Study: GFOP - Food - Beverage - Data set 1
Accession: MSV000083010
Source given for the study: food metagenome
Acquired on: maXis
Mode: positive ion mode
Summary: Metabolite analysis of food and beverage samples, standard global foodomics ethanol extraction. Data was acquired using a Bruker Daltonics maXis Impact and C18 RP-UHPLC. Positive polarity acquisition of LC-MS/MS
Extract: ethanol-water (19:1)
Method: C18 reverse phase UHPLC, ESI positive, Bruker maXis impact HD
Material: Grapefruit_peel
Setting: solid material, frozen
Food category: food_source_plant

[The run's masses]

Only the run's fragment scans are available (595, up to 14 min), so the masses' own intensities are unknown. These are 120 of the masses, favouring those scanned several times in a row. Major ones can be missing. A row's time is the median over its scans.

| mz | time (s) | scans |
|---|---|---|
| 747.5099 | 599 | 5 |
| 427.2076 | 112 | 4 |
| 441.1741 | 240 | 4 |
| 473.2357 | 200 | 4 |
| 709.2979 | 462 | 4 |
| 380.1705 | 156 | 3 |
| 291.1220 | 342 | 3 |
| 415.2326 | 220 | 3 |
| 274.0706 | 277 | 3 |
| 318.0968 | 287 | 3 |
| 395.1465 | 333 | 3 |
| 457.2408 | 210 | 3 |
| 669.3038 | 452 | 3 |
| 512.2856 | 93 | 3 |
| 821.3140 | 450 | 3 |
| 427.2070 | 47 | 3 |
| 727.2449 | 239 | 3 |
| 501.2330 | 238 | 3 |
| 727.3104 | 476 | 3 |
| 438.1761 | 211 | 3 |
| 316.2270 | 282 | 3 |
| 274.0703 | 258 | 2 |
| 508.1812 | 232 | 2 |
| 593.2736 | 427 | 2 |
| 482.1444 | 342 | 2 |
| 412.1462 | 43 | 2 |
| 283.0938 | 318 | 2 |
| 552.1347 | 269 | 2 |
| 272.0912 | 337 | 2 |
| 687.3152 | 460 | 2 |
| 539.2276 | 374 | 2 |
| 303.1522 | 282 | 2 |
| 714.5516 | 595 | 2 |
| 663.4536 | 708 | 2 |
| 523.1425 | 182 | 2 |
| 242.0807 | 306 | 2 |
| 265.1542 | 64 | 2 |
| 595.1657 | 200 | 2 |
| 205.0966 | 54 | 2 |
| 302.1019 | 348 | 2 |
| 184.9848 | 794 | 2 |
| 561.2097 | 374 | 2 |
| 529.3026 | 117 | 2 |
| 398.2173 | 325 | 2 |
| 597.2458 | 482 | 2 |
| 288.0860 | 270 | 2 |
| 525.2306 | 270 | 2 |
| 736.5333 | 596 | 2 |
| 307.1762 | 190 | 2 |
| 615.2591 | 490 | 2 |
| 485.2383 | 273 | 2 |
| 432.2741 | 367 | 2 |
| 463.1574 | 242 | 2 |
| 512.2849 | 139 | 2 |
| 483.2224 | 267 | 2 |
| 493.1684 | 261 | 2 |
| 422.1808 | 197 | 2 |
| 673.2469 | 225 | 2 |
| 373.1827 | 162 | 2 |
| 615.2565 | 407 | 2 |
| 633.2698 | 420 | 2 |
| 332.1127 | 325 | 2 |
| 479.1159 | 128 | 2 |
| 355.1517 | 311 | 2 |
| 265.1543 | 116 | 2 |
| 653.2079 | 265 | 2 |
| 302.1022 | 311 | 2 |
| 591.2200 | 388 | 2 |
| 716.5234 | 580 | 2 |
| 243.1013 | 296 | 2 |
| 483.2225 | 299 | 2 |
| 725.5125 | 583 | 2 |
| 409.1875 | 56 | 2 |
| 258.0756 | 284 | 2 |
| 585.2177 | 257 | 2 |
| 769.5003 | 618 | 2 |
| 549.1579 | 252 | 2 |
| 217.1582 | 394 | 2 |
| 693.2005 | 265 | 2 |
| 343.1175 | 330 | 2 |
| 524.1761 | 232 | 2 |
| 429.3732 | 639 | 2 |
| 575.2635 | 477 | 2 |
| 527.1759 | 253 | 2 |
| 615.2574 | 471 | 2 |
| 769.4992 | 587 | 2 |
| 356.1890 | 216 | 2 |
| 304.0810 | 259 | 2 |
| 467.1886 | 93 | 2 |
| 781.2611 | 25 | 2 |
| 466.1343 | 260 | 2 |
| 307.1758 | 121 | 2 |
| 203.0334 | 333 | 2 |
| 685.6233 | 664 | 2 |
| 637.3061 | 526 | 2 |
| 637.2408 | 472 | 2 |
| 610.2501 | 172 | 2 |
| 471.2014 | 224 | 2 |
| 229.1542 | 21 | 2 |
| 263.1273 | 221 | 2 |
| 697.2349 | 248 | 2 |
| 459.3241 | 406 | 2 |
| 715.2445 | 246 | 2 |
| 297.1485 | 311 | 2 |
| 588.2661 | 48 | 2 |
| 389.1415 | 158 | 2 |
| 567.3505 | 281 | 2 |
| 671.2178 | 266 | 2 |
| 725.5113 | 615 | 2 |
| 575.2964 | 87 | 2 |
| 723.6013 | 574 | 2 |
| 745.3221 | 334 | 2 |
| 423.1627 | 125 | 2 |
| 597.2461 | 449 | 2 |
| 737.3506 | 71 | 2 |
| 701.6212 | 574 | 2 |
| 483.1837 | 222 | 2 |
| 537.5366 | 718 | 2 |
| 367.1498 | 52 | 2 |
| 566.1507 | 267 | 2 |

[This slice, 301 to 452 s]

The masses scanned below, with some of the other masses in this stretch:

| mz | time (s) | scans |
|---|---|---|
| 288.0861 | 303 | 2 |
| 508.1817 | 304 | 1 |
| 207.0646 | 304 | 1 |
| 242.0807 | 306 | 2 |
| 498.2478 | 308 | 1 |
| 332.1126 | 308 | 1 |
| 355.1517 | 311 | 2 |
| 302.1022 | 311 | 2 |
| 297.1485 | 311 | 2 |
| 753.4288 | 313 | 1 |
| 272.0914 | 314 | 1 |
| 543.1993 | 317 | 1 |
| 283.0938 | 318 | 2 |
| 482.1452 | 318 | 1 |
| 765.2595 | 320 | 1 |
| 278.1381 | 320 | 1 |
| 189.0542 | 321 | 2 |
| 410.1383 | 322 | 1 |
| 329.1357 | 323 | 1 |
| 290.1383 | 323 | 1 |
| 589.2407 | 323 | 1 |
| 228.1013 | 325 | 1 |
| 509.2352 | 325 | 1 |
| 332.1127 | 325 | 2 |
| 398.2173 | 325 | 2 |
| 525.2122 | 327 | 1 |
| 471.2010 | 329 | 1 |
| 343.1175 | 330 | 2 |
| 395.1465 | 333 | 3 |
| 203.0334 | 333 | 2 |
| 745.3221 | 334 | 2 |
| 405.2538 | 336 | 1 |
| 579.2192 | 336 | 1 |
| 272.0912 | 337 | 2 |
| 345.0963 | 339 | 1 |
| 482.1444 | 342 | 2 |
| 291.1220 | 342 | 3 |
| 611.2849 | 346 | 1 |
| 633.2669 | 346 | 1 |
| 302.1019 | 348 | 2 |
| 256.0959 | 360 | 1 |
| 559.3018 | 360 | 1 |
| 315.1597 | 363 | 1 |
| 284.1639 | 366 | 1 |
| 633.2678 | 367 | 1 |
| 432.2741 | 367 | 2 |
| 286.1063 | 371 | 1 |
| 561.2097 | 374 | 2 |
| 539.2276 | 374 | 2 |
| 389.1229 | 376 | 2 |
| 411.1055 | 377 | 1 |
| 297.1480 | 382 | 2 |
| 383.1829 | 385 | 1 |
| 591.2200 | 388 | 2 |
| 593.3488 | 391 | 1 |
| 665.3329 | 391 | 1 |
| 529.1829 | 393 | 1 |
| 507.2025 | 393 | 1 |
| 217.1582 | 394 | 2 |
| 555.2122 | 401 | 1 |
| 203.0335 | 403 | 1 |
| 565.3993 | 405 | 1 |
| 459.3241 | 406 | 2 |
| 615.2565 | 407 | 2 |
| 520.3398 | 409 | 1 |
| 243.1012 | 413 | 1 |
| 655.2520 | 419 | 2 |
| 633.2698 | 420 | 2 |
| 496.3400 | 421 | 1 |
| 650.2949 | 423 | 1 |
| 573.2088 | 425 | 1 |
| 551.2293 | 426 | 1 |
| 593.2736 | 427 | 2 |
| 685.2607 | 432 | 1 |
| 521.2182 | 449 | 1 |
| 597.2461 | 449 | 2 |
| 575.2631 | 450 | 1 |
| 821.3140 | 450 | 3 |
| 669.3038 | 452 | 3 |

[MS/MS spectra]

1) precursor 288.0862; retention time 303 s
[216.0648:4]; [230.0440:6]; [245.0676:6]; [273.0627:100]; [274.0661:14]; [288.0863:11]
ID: Ion C15H14NO5+, likely [M+H]+ of C15H13NO5; structure open. Estimated probability 1.00.

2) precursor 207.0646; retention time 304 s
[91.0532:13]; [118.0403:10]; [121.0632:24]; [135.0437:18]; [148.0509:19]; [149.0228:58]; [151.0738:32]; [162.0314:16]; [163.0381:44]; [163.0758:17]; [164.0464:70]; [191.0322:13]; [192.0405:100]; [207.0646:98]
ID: Assigned ions: 163.0758 C10H11O2+, 163.0381 C9H7O3+, 149.0228 C8H5O3+, 135.0437 C8H7O2+. Level 2: Citropten | C11H10O4 | [M+H]+ | O=c1ccc2c(OC)cc(OC)cc2o1

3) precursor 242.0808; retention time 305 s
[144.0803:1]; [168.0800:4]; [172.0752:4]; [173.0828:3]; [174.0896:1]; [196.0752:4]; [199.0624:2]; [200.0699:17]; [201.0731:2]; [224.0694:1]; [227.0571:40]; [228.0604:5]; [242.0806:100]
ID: Assigned product ions: 200.0699 C12H10NO2+, 196.0752 C13H10NO+. Ion C14H12NO3+, likely [M+H]+ of C14H11NO3; structure open. Estimated probability 1.00.
Possible structures for C14H11NO3 [M+H]+ (probability):
49% 1,3-dihydroxy-N-methylacridone, Cn1c2ccccc2c(=O)c2c(O)cc(O)cc21
6% 3,8-dihydroxy-5-methylphenanthridin-6-one, Cn1c(=O)c2cc(O)ccc2c2ccc(O)cc21
5% 1,3-dihydroxy-8-methyl-10H-acridin-9-one, Cc1cccc2[nH]c3cc(O)cc(O)c3c(=O)c12
40% other

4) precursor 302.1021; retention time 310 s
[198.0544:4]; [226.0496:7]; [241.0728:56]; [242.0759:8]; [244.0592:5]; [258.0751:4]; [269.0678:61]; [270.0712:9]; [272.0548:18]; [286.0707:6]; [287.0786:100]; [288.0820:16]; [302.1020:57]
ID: Peaks explained: 286.0707 C15H12NO5+, 272.0548 C14H10NO5+, 244.0592 C13H10NO4+, 226.0496 C13H8NO3+. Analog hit: 2-hydroxy-1,3-dimethoxy-10-methylacridin-9-one | COc1cc2c(c(OC)c1O)c(=O)c1ccccc1n2C | [M+H]+ | delta +15.9949 | +O. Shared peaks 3, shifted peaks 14. Formula C16H15NO5, [M+H]+. Suggests an extra oxygen (hydroxylated or oxidized form). The scaffold is a hypothesis.

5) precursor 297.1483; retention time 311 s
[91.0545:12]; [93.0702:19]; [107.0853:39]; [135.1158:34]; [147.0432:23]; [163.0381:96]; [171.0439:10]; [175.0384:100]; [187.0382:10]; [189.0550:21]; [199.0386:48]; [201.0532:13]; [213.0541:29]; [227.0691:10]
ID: Fragment formulas: 199.0386 C12H7O3+, 175.0384 C10H7O3+, 163.0381 C9H7O3+. The ion is C19H21O3+. Estimated probability 1.00.

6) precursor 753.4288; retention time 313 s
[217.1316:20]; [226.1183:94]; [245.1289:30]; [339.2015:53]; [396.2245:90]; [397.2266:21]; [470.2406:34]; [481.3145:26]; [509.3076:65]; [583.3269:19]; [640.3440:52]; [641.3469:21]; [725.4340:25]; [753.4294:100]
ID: Fragment formulas: 725.4340 C37H57N8O7+, 245.1289 C14H17N2O2+, 226.1183 C10H16N3O3+. Ion C38H57N8O8+, likely [M+H]+ of C38H56N8O8; structure open. Estimated probability 0.97.

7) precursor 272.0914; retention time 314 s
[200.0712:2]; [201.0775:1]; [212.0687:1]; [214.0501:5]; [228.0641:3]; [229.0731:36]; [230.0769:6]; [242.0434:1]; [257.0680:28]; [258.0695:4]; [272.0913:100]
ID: Peaks explained: 228.0641 C13H10NO3+, 214.0501 C12H8NO3+. Ion C15H14NO4+, likely [M+H]+ of C15H13NO4; structure open. Estimated probability 0.96.
Possible structures for C15H13NO4 [M+H]+ (probability):
10% 6,8-dimethoxy-3-methyl-9H-carbazole-1,4-dione, COc1cc(OC)c2[nH]c3c(c2c1)C(=O)C(C)=CC3=O
7% 5,7-dimethoxy-3-methyl-9H-carbazole-1,4-dione, COc1cc(OC)c2c3c([nH]c2c1)C(=O)C=C(C)C3=O
4% 3,6-dimethoxy-2-methyl-9H-carbazole-1,4-dione, COC1=C(C)C(=O)c2[nH]c3ccc(OC)cc3c2C1=O
3% 8-hydroxy-3,7-dimethoxy-4-methylindeno[1,2-b]pyridin-5-one, COc1cc2c(cc1O)-c1ncc(OC)c(C)c1C2=O
76% other

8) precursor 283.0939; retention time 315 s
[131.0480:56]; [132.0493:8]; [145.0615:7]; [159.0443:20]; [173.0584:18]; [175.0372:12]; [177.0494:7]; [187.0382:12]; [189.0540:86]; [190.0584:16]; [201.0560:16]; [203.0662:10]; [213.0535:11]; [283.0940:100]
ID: Fragments: 189.0540 C11H9O3+, 131.0480 C9H7O+. Ion C15H16NaO4+, likely [M+Na]+ of C15H16O4; structure open. Estimated probability 0.96. Likely class: Coumarins and derivatives.
Possible structures for C15H16O4 [M+Na]+ (probability):
26% Meranzin, COc1ccc2ccc(=O)oc2c1CC1OC1(C)C
18% Auraptenol, C=C(C)C(O)Cc1c(OC)ccc2ccc(=O)oc12
7% Micromarin F, COc1ccc2ccc(=O)oc2c1CC=C(C)CO
4% 8-(1-hydroxy-3-methylbut-2-en-2-yl)-7-methoxychromen-2-one, COc1ccc2ccc(=O)oc2c1C(CO)=C(C)C
45% other

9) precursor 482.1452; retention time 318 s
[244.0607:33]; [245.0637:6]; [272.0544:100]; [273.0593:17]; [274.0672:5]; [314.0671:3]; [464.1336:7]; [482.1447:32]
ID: Fragments: 464.1336 C25H22NO8+, 272.0544 C14H10NO5+, 244.0607 C13H10NO4+. Ion C25H24NO9+, likely [M+H]+ of C25H23NO9; structure open. Estimated probability 0.97.

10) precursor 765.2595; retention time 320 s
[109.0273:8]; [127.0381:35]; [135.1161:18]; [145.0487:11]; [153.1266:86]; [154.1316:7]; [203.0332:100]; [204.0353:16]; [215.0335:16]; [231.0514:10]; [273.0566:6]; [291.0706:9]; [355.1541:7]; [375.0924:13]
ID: Fragment formulas: 203.0332 C11H7O4+, 153.1266 C10H17O+. Tentative composition C36H45O18+. Estimated probability 0.54.

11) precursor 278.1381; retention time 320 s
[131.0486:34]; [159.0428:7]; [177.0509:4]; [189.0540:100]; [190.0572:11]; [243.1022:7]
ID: Elutes with scan 8, and the two masses fit one molecule, C15H16O4, as [M+Na]+ there and [M+NH4]+ here. That would make the ion C15H20NO4+.
Possible structures for C15H16O4 [M+NH4]+ (probability):
29% Isomeranzin, COc1ccc2ccc(=O)oc2c1CC(=O)C(C)C
7% Meranzin, COc1ccc2ccc(=O)oc2c1CC1OC1(C)C
64% other

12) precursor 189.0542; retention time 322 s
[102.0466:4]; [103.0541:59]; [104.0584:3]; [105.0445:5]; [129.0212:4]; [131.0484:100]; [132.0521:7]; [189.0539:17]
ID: Peaks explained: 131.0484 C9H7O+, 103.0541 C8H7+. The ion is C11H9O3+. Estimated probability 0.99.
Possible structures for C11H10O4 [M+H-H2O]+ (probability):
11% 8-(hydroxymethyl)-7-methoxy-2H-chromen-2-one, COc1ccc2ccc(=O)oc2c1CO
89% other

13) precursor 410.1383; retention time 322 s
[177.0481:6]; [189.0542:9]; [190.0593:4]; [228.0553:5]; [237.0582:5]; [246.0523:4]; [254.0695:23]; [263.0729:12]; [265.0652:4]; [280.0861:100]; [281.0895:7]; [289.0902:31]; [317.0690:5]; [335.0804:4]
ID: Formula candidates: C18H24N3O6S+ 0.20.

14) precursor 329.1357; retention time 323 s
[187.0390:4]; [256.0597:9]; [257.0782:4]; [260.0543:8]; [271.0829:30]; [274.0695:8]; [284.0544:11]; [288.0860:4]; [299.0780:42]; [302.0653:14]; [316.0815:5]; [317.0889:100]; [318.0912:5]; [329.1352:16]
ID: Reads as metal adduct ion. Estimated probability 0.53.

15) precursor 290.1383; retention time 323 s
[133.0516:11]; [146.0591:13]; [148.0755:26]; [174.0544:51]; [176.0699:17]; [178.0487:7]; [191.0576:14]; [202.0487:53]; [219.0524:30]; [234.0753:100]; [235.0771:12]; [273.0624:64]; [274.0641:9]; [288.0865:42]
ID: Ion C16H20NO4+, likely [M+H]+ of C16H19NO4; structure open. Estimated probability 0.85.

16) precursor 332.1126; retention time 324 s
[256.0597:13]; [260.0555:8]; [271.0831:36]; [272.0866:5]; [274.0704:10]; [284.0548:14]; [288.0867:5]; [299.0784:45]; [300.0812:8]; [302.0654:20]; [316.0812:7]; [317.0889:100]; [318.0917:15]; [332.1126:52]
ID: Fragment formulas: 302.0654 C15H12NO6+, 284.0548 C15H10NO5+, 256.0597 C14H10NO4+. Ion C17H18NO6+, likely [M+H]+ of C17H17NO6; structure open. Estimated probability 1.00.
Possible structures for C17H17NO6 [M+H]+ (probability):
5% 1,6-dihydroxy-2,3,5-trimethoxy-10-methylacridin-9-one, COc1cc2c(c(O)c1OC)c(=O)c1ccc(O)c(OC)c1n2C
4% Cuspanine, COc1cc2[nH]c3c(OC)c(OC)ccc3c(=O)c2c(O)c1OC
4% Atalafoline, COc1ccc2c(=O)c3c(O)c(OC)c(O)cc3n(C)c2c1OC
87% other

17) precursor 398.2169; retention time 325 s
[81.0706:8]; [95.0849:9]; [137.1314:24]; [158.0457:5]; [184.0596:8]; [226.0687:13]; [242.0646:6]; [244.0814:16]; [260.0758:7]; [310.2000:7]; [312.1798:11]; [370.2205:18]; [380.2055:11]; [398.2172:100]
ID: Peaks explained: 380.2055 C20H30NO6+, 370.2205 C19H32NO6+, 312.1798 C16H26NO5+, 244.0814 C10H14NO6+, 137.1314 C10H17+, 95.0849 C7H11+. The ion is C20H32NO7+. Estimated probability 0.91.

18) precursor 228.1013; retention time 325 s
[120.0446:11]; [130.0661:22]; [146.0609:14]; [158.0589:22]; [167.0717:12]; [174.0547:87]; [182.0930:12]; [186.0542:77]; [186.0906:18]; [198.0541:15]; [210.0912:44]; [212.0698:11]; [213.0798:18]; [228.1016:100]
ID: Assigned product ions: 210.0912 C14H12NO+, 186.0542 C11H8NO2+, 174.0547 C10H8NO2+, 158.0589 C10H8NO+. [M+H]+ of C14H13NO2, probably 2,2-dimethyl-4aH-pyrano[3,2-c]quinolin-5-one, CC1(C)C=CC2C(=O)N=c3ccccc3=C2O1. Estimated probability 0.72.
Possible structures for C14H13NO2 [M+H]+ (probability):
72% 2,2-dimethyl-4aH-pyrano[3,2-c]quinolin-5-one, CC1(C)C=CC2C(=O)N=c3ccccc3=C2O1
28% other

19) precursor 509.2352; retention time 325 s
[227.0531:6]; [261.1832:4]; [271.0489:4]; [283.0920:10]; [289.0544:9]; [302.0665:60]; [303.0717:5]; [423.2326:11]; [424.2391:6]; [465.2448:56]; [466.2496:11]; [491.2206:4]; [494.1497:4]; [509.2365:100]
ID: Assigned ions: 491.2206 C24H36NaO9+, 465.2448 C23H38NaO8+, 423.2326 C21H36NaO7+, 289.0544 C11H13O9+. Tentative composition C24H38NaO10+.

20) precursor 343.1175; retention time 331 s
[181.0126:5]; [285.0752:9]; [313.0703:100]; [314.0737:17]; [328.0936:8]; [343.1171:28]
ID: Putatively 6-Demethoxytangeretin (C19H18O6, [M+H]+): COc1ccc(-c2cc(=O)c3c(OC)cc(OC)c(OC)c3o2)cc1

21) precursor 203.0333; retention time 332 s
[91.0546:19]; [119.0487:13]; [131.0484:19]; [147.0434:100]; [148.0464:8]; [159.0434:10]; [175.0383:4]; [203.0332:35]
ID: Fragments: 147.0434 C9H7O2+, 131.0484 C9H7O+, 119.0487 C8H7O+. The ion is C11H7O4+. Estimated probability 1.00.

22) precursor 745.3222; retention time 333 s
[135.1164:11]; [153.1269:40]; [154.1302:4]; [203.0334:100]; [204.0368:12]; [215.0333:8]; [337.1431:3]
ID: Fragments: 203.0334 C11H7O4+, 153.1269 C10H17O+, 135.1164 C10H15+. The ion is C42H49O12+. Estimated probability 1.00.

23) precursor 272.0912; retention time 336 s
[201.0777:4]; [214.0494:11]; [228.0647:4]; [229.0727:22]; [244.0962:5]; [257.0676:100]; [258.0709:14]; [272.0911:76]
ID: Fragment formulas: 244.0962 C14H14NO3+, 214.0494 C12H8NO3+. Ion C15H14NO4+, likely [M+H]+ of C15H13NO4; structure open. Estimated probability 0.98.
Possible structures for C15H13NO4 [M+H]+ (probability):
10% 6,8-dimethoxy-3-methyl-9H-carbazole-1,4-dione, COc1cc(OC)c2[nH]c3c(c2c1)C(=O)C(C)=CC3=O
7% 5,7-dimethoxy-3-methyl-9H-carbazole-1,4-dione, COc1cc(OC)c2c3c([nH]c2c1)C(=O)C=C(C)C3=O
4% 3,6-dimethoxy-2-methyl-9H-carbazole-1,4-dione, COC1=C(C)C(=O)c2[nH]c3ccc(OC)cc3c2C1=O
3% 8-hydroxy-3,7-dimethoxy-4-methylindeno[1,2-b]pyridin-5-one, COc1cc2c(cc1O)-c1ncc(OC)c(C)c1C2=O
76% other

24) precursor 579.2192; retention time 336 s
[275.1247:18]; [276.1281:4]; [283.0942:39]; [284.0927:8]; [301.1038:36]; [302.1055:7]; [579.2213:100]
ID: Fragment formulas: 301.1038 C15H18NaO5+, 275.1247 C14H20NaO4+. The ion is C30H36NaO10+. Estimated probability 0.94.

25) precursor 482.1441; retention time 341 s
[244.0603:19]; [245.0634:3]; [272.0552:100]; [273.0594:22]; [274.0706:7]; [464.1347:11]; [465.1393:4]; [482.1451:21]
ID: Fragments: 464.1347 C25H22NO8+, 272.0552 C14H10NO5+, 244.0603 C13H10NO4+. Ion C25H24NO9+, likely [M+H]+ of C25H23NO9; structure open. Estimated probability 0.97.

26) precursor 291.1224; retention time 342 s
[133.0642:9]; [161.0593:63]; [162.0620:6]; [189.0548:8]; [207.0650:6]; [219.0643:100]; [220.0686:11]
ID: Assigned product ions: 219.0643 C12H11O4+, 189.0548 C11H9O3+, 161.0593 C10H9O2+, 133.0642 C9H9O+. Ion C16H19O5+, likely [M+H]+ of C16H18O5; structure open. Estimated probability 0.84.
Possible structures (probability):
15% Isosibiricin, COc1cc(OC)c2ccc(=O)oc2c1CC(=O)C(C)C as [M+H]+
4% Sibiricin, COc1cc(OC)c2ccc(=O)oc2c1CC1OC1(C)C as [M+H]+
3% Isomexoticin, COc1cc(OC)c2ccc(=O)oc2c1CC(O)C(C)(C)O as [M+H-H2O]+
78% other

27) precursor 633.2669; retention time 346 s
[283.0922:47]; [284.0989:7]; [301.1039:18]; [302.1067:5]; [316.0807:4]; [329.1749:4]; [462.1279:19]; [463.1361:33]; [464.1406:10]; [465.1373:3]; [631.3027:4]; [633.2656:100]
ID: The ion is C34H42NaO10+. This ion alone may not settle the call. Estimated probability 0.91.

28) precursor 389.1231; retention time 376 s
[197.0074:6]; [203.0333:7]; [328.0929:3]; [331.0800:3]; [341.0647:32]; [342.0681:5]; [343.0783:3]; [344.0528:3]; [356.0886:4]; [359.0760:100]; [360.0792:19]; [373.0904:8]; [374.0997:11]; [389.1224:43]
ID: Fragments: 373.0904 C19H17O8+, 359.0760 C18H15O8+, 343.0783 C18H15O7+, 341.0647 C18H13O7+, 331.0800 C17H15O7+, 197.0074 C8H5O6+. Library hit: 5-Demethylnobiletin; C20H20O8; [M+H]+; c1(OC)ccc(-c2cc(=O)c3c(O)c(OC)c(OC)c(OC)c3o2)cc1OC.

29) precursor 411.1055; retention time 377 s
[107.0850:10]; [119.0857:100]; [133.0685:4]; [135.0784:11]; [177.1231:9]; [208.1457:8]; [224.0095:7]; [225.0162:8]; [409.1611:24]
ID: Elutes with scan 28, and the two masses fit one molecule, C20H20O8, as [M+H]+ there and [M+Na]+ here. The ion is then C20H20NaO8+.

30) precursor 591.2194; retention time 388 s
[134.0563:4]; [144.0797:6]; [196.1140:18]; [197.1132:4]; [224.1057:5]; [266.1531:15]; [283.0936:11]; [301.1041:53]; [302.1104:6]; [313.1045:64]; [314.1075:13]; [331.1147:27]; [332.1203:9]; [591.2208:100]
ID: Fragment formulas: 301.1041 C15H18NaO5+, 283.0936 C15H16NaO4+, 197.1132 C9H18NaO3+. Ion C31H36NaO10+, likely [M+Na]+ of C31H36O10; structure open. Estimated probability 0.84.

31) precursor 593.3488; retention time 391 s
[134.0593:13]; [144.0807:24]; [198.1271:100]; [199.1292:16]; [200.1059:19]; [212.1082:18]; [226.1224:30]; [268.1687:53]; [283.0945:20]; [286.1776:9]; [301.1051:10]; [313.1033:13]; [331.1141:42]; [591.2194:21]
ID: Small ions: 144.0807 C10H10N+.

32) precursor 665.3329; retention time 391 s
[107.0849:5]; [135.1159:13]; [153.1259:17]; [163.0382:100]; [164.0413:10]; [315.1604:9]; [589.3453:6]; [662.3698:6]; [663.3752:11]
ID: Small ions: 135.1159 C10H15+, 107.0849 C8H11+.

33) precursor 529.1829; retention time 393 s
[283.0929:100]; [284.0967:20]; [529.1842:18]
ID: Ion C29H30NaO8+, likely [M+Na]+ of C29H30O8; structure open. Estimated probability 0.83. Likely class: Coumarins and derivatives. This ion alone may not settle the call.

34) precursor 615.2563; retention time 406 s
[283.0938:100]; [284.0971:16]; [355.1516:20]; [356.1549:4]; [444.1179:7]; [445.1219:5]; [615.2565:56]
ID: Tentative composition C34H40NaO9+. This scan alone may not settle the call. Estimated probability 0.63.

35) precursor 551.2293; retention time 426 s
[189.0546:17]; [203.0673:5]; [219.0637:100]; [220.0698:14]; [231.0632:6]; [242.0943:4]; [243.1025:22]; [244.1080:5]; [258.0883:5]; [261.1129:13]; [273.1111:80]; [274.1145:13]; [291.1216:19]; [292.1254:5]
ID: Fragments: 291.1216 C16H19O5+, 273.1111 C16H17O4+, 219.0637 C12H11O4+, 189.0546 C11H9O3+. Tentative composition C31H35O9+. Estimated probability 0.77.

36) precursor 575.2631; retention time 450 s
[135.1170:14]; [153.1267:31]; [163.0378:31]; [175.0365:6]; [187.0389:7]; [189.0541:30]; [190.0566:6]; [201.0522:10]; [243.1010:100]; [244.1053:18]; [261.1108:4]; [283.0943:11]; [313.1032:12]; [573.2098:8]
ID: Ion C34H39O8+, likely [M+H]+ of C34H38O8; structure open. This ion alone may not settle the call. Estimated probability 0.89.

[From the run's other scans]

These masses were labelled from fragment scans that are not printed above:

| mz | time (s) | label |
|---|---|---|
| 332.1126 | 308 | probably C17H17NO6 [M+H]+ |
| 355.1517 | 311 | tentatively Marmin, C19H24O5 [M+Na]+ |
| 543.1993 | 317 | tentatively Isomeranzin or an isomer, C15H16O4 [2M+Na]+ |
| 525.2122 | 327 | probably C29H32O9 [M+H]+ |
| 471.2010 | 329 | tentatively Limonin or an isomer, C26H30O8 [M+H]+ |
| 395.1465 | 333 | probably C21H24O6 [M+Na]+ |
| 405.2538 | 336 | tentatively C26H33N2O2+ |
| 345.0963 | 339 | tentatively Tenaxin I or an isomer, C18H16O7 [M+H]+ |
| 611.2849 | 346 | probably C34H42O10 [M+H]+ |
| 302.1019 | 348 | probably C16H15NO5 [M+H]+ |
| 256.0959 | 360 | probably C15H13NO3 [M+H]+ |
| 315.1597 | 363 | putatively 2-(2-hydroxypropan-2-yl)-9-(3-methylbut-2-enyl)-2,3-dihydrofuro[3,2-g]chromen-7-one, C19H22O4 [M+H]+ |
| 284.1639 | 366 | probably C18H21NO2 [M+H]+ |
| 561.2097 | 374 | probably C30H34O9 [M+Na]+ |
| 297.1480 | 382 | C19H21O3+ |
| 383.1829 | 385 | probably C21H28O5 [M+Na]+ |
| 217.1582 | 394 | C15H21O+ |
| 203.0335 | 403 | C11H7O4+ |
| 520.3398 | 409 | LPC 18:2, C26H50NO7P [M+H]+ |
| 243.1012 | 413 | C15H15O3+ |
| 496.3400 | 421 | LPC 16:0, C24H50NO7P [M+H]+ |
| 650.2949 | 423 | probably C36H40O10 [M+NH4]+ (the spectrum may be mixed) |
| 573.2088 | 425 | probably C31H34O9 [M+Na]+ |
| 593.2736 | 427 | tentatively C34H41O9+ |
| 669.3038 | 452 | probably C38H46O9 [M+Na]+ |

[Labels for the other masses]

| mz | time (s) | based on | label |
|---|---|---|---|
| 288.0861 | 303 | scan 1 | probably C15H13NO5 [M+H]+ |
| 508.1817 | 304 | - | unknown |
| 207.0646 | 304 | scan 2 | putatively Citropten, C11H10O4 [M+H]+ |
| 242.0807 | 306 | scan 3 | probably C14H11NO3 [M+H]+ |
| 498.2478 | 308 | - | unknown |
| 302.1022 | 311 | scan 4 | probably C16H15NO5 [M+H]+ |
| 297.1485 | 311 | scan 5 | C19H21O3+ |
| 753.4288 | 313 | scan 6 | probably C38H56N8O8 [M+H]+ |
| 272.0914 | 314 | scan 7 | probably C15H13NO4 [M+H]+ |
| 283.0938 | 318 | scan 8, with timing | probably [M+Na]+ of the molecule that gives 543.1993 (tentatively Isomeranzin or an isomer) |
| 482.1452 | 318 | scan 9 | probably C25H23NO9 [M+H]+ |
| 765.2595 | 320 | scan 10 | tentatively C36H45O18+ |
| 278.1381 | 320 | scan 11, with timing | probably [M+NH4]+ of the molecule that gives 543.1993 (tentatively Isomeranzin or an isomer) |
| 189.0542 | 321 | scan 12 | C11H9O3+ |
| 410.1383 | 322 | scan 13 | unknown |
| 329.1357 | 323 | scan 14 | probably a metal adduct ion |
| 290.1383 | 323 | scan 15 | probably C16H19NO4 [M+H]+ |
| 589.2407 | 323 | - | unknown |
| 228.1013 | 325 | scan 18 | likely 2,2-dimethyl-4aH-pyrano[3,2-c]quinolin-5-one, C14H13NO2 [M+H]+ |
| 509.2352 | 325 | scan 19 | tentatively C24H38NaO10+ |
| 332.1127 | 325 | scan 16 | probably C17H17NO6 [M+H]+ |
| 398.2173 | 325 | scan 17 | C20H32NO7+ |
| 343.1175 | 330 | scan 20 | putatively 6-Demethoxytangeretin, C19H18O6 [M+H]+ |
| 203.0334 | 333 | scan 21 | C11H7O4+ |
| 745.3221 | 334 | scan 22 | C42H49O12+ |
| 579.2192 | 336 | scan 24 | C30H36NaO10+ |
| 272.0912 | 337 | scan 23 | probably C15H13NO4 [M+H]+ |
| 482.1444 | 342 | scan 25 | probably C25H23NO9 [M+H]+ |
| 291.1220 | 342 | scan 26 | probably C16H18O5 [M+H]+ |
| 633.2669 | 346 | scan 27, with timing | probably [M+Na]+ of the molecule that gives 611.2849 (C34H42O10) |
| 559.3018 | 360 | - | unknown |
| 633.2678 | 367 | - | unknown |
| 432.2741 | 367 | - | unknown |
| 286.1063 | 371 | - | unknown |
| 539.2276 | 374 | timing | probably [M+H]+ of the molecule that gives 561.2097 (C30H34O9) |
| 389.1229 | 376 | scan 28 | putatively 5-Demethylnobiletin, C20H20O8 [M+H]+ |
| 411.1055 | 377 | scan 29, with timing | probably [M+Na]+ of the molecule that gives 389.1229 (putatively 5-Demethylnobiletin) |
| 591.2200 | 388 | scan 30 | probably C31H36O10 [M+Na]+ |
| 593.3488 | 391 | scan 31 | unknown |
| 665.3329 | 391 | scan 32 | unknown |
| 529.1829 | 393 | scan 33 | probably C29H30O8 [M+Na]+ |
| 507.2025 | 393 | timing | probably [M+H]+ of the molecule that gives 529.1829 (C29H30O8) |
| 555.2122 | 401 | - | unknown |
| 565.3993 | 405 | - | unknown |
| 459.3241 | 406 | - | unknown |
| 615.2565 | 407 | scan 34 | tentatively C34H40NaO9+ |
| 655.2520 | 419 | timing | probably [M+Na]+ of the molecule that gives 650.2949 (C36H40O10) |
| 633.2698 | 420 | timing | probably [M+H]+ of the molecule that gives 650.2949 (C36H40O10) |
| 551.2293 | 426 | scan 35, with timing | probably [M+H]+ of the molecule that gives 573.2088 (C31H34O9) |
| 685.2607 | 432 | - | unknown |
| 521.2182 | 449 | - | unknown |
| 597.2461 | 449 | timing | probably [M+Na]+ of the molecule that gives 575.2631 (C34H38O8) |
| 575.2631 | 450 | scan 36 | probably C34H38O8 [M+H]+ |
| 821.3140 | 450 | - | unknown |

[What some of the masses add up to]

- At 317 s, 3 masses probably come from one molecule, tentatively Isomeranzin or an isomer (C15H16O4): 543.1993 [2M+Na]+, 283.0938 [M+Na]+ and 278.1381 [M+NH4]+.
- At 346 s, 2 masses probably come from one molecule, C34H42O10: 611.2849 [M+H]+ and 633.2669 [M+Na]+.
- At 374 s, 2 masses probably come from one molecule, C30H34O9: 561.2097 [M+Na]+ and 539.2276 [M+H]+.
- At 376 s, 2 masses probably come from one molecule, putatively 5-Demethylnobiletin (C20H20O8): 389.1229 [M+H]+ and 411.1055 [M+Na]+.
- At 393 s, 2 masses probably come from one molecule, C29H30O8: 529.1829 [M+Na]+ and 507.2025 [M+H]+.
- At 423 s, 3 masses probably come from one molecule, C36H40O10: 650.2949 [M+NH4]+, 633.2698 [M+H]+ and 655.2520 [M+Na]+.
- At 425 s, 2 masses probably come from one molecule, C31H34O9: 573.2088 [M+Na]+ and 551.2293 [M+H]+.
- At 450 s, 2 masses probably come from one molecule, C34H38O8: 575.2631 [M+H]+ and 597.2461 [M+Na]+.